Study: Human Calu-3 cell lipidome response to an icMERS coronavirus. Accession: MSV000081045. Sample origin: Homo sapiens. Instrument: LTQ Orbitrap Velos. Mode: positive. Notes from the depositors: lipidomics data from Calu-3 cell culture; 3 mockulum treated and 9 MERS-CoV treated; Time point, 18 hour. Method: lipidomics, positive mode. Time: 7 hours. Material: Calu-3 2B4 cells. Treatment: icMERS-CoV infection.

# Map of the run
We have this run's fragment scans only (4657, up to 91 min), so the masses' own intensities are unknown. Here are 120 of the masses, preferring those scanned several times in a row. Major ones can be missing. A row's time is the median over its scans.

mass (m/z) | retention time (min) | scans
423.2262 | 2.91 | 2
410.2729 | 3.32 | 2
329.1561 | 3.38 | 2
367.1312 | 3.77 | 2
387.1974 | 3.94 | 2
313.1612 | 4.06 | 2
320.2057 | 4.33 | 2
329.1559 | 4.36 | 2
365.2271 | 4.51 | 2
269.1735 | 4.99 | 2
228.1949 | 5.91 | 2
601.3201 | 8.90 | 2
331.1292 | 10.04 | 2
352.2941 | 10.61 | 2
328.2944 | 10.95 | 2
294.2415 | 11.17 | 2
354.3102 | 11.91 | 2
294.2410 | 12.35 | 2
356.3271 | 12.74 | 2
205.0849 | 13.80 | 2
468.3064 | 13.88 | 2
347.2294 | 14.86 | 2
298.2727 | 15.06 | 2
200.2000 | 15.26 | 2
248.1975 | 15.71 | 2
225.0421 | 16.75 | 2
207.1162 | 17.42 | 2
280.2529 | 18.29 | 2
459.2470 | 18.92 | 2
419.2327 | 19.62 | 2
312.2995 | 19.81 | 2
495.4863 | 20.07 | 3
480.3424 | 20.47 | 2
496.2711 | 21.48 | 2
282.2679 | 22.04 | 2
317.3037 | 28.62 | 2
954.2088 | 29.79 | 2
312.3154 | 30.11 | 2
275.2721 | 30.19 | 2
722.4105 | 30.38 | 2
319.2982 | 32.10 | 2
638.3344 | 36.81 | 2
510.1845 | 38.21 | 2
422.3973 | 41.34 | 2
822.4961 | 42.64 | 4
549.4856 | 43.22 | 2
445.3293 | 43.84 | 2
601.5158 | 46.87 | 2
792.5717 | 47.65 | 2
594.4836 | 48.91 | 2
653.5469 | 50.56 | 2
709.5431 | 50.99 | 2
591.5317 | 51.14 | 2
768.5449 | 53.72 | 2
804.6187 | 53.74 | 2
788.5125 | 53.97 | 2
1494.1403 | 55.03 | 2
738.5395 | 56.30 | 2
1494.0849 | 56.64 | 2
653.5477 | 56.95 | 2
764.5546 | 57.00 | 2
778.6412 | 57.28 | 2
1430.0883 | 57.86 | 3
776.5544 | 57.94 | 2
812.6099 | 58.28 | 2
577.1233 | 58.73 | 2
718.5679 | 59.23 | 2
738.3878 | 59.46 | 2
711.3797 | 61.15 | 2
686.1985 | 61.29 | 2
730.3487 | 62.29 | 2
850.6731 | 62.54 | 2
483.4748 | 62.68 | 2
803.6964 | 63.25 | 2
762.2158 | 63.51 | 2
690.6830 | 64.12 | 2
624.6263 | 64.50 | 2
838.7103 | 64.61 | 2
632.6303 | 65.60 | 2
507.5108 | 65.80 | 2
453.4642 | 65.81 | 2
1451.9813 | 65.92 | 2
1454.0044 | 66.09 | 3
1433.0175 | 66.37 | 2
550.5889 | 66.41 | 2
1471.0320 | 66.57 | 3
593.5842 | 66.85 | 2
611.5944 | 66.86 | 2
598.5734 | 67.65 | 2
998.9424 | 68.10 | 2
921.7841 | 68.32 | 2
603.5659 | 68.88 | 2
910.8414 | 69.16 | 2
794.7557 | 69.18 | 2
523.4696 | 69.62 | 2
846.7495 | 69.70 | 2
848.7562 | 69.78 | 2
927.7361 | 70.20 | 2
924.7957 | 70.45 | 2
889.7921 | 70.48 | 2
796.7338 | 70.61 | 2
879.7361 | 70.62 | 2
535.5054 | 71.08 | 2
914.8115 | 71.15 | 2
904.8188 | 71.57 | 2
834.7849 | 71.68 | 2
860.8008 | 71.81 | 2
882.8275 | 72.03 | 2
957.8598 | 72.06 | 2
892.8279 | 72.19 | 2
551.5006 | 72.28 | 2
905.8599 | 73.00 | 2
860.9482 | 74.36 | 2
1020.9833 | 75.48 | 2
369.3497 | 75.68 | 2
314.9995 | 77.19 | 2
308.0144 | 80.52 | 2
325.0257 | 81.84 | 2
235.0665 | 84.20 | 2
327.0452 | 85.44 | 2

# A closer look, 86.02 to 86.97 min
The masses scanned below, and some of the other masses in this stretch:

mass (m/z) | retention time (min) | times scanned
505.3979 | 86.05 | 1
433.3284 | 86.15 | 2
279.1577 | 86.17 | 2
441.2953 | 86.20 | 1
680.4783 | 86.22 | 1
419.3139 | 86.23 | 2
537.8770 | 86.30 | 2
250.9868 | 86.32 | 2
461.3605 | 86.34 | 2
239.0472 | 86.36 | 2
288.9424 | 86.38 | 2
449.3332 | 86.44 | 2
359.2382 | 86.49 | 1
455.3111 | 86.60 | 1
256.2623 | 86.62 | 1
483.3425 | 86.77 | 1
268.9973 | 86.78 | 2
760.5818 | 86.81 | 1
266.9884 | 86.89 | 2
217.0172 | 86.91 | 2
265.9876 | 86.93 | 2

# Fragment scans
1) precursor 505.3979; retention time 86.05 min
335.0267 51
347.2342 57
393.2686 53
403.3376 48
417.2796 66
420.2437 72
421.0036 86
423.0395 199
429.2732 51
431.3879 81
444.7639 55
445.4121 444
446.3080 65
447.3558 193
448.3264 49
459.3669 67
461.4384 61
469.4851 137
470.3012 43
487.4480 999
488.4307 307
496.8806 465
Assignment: Best ion formula, uncertain: C30H53N2O4+. A better scan would help confirm this.

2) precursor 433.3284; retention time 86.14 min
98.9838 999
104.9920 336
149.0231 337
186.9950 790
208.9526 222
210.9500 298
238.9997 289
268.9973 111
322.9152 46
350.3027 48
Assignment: Best ion formula, uncertain: C27H45O4+. A better scan would help confirm this. Some main peaks are unassigned, so the spectrum may be mixed.

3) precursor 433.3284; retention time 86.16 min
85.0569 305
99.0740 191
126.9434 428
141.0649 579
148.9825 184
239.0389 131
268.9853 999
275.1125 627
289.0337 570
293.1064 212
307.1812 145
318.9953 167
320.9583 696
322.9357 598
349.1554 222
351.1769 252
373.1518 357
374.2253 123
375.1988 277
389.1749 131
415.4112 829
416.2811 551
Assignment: Best ion formula, uncertain: C27H45O4+. A better scan would help confirm this. Some main peaks are unassigned, so the spectrum may be mixed.

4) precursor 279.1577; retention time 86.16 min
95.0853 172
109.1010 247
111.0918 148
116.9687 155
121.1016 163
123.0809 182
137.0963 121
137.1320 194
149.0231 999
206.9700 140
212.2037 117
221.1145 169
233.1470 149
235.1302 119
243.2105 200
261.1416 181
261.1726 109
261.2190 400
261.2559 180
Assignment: Low-mass fragments fit 137.1320 C10H17+, 137.0963 C9H13O+, 123.0809 C8H11O+, 121.1016 C9H13+, 111.0918 C6H11N2+, 109.1010 C8H13+, 95.0853 C7H11+.

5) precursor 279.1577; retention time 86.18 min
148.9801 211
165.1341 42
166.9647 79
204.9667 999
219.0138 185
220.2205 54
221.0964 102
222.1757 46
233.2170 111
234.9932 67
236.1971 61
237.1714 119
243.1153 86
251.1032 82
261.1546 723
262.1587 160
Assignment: Best ion formula, uncertain: C16H23O4+. Some main peaks are unassigned, so the spectrum may be mixed.

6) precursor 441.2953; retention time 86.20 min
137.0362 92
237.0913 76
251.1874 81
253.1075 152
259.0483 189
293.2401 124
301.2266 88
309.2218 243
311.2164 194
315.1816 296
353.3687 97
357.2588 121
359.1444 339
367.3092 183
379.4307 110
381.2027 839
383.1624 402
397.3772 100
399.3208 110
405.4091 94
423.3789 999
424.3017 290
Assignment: Best ion formula, uncertain: C26H42NaO4+. This ion alone may not settle the call. Some main peaks are unassigned, so the spectrum may be mixed.

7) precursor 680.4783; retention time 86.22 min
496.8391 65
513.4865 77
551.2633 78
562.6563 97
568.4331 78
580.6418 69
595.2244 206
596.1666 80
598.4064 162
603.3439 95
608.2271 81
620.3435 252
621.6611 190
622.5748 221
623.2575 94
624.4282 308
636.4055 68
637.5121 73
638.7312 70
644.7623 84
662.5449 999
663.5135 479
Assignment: Best ion formula, uncertain: C42H67NO4P+. This ion alone may not settle the call.

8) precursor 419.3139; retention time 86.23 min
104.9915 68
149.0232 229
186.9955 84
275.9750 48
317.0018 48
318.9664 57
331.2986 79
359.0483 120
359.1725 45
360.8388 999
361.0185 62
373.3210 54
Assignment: Ion formula C26H43O4+; adduct and structure open. A better scan would help confirm this.

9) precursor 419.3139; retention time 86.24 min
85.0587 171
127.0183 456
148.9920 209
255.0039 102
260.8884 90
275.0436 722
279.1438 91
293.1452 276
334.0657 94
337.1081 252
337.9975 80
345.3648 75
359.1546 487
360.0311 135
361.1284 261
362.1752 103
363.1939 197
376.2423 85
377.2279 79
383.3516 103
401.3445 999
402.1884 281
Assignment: Ion formula C26H43O4+; adduct and structure open. A better scan would help confirm this. Some main peaks are unassigned, so the spectrum may be mixed.

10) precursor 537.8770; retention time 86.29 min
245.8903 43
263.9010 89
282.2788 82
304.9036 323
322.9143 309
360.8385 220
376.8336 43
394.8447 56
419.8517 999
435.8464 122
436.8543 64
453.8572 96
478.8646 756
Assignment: Likely inorganic or metal-containing ion.

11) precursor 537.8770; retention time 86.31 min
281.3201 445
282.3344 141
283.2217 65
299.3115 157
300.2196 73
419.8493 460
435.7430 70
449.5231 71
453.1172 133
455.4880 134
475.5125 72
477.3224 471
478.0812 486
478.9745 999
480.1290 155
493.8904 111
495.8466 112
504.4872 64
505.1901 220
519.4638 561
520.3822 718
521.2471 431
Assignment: Likely inorganic or metal-containing ion. A better scan would help confirm this.

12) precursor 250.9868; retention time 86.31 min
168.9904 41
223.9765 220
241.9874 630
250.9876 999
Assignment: Likely inorganic or metal-containing ion.

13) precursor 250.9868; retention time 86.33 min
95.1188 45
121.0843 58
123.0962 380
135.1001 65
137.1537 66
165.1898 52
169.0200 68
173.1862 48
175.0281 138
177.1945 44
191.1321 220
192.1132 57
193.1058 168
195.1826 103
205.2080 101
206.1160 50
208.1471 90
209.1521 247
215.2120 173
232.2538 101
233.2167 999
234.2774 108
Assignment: Likely inorganic or metal-containing ion. A better scan would help confirm this.

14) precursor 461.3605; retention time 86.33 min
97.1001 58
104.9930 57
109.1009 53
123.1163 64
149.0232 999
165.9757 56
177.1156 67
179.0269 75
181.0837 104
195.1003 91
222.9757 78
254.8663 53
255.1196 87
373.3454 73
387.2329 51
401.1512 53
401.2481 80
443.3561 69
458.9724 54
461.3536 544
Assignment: Formula candidates: C29H49O4+ 0.38. Low-mass fragments fit 123.1163 C9H15+, 109.1009 C8H13+.

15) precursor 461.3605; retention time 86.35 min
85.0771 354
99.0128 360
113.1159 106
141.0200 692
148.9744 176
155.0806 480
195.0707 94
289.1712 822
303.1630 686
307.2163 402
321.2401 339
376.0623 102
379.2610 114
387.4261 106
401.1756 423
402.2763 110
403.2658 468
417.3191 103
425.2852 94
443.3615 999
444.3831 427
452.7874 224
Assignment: Best ion formula, uncertain: C29H49O4+. A better scan would help confirm this. Some main peaks are unassigned, so the spectrum may be mixed.

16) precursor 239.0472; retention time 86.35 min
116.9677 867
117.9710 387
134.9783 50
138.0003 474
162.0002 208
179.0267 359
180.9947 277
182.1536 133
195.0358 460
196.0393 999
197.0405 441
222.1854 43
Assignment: Likely inorganic or metal-containing ion. A better scan would help confirm this.

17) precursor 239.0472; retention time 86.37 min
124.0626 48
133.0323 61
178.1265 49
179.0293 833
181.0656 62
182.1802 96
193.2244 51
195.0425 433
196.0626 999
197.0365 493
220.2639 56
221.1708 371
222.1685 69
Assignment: Likely inorganic or metal-containing ion. A better scan would help confirm this.

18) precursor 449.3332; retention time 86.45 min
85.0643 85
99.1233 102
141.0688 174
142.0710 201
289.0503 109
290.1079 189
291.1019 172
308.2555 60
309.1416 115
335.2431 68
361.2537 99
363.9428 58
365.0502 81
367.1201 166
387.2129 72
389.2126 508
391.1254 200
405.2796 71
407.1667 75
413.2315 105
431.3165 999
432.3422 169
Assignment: Best ion formula, uncertain: C26H45N2O4+. A better scan would help confirm this.

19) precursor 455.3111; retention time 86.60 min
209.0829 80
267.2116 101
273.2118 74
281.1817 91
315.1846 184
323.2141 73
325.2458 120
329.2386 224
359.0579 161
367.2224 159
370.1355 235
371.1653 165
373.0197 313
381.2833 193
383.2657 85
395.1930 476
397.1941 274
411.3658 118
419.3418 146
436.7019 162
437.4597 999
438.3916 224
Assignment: Best ion formula, uncertain: C27H44NaO4+. This ion alone may not settle the call.

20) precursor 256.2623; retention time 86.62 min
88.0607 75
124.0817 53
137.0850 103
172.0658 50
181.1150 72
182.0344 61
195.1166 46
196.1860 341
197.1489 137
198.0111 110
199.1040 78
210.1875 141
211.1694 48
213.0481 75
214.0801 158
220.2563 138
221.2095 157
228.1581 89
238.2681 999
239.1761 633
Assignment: Best ion formula, uncertain: C16H34NO+. Some main peaks are unassigned, so the spectrum may be mixed.

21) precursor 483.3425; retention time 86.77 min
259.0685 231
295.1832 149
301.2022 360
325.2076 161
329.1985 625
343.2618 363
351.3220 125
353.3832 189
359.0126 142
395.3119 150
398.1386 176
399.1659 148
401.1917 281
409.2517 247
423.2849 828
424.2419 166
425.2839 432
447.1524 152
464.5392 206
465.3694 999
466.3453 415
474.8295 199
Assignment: Best ion formula, uncertain: C29H48NaO4+. This ion alone may not settle the call.

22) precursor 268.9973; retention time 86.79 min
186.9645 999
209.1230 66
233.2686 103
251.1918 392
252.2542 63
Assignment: Probably not a sample metabolite as such: salt cluster ion, C6H9O6Na4+. A better scan would help confirm this.

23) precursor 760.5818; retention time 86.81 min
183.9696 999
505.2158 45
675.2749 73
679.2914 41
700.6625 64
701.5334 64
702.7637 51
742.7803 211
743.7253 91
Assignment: Ion formula C42H83NO8P+; adduct and structure open. A better scan would help confirm this. Some main peaks are unassigned, so the spectrum may be mixed.

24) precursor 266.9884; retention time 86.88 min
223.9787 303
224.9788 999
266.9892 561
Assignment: Likely inorganic or metal-containing ion.

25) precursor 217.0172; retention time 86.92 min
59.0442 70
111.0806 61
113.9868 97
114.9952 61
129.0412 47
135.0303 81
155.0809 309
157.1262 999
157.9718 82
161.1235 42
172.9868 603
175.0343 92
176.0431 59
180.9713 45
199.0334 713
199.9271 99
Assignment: No annotation.

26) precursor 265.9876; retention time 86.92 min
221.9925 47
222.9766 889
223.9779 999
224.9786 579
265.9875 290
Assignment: Likely inorganic or metal-containing ion.

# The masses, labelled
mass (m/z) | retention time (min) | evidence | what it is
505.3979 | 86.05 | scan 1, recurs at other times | tentatively C30H53N2O4+ (perhaps background, or a peak's tail)
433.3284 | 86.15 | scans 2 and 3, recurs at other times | tentatively C27H45O4+ (the spectrum may be mixed) (perhaps background, or a peak's tail)
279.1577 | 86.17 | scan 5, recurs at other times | tentatively C16H23O4+ (the spectrum may be mixed) (perhaps background, or a peak's tail)
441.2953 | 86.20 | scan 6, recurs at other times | tentatively C26H42NaO4+ (the spectrum may be mixed) (perhaps background, or a peak's tail)
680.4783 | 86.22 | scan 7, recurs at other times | tentatively C42H67NO4P+ (perhaps background, or a peak's tail)
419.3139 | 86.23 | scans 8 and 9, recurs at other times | probably C26H43O4+ (perhaps background, or a peak's tail)
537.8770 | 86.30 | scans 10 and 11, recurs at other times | probably an inorganic or metal-containing ion (perhaps background, or a peak's tail)
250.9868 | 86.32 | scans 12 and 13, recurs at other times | probably an inorganic or metal-containing ion (perhaps background, or a peak's tail)
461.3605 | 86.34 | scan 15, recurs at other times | tentatively C29H49O4+ (the spectrum may be mixed) (perhaps background, or a peak's tail)
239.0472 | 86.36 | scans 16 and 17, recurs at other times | probably an inorganic or metal-containing ion (perhaps background, or a peak's tail)
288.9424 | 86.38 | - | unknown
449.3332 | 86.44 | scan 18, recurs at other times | tentatively C26H45N2O4+ (perhaps background, or a peak's tail)
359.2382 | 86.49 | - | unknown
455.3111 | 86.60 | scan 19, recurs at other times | tentatively C27H44NaO4+ (perhaps background, or a peak's tail)
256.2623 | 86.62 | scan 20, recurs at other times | tentatively C16H34NO+ (the spectrum may be mixed) (perhaps background, or a peak's tail)
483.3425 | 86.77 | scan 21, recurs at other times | tentatively C29H48NaO4+ (perhaps background, or a peak's tail)
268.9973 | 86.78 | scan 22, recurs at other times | probably a salt cluster ion (perhaps background, or a peak's tail)
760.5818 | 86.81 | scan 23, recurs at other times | probably C42H83NO8P+ (the spectrum may be mixed) (perhaps background, or a peak's tail)
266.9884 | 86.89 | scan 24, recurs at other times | probably an inorganic or metal-containing ion (perhaps background, or a peak's tail)
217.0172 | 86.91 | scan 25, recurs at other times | unknown (perhaps background, or a peak's tail)
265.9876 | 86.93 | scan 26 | probably an inorganic or metal-containing ion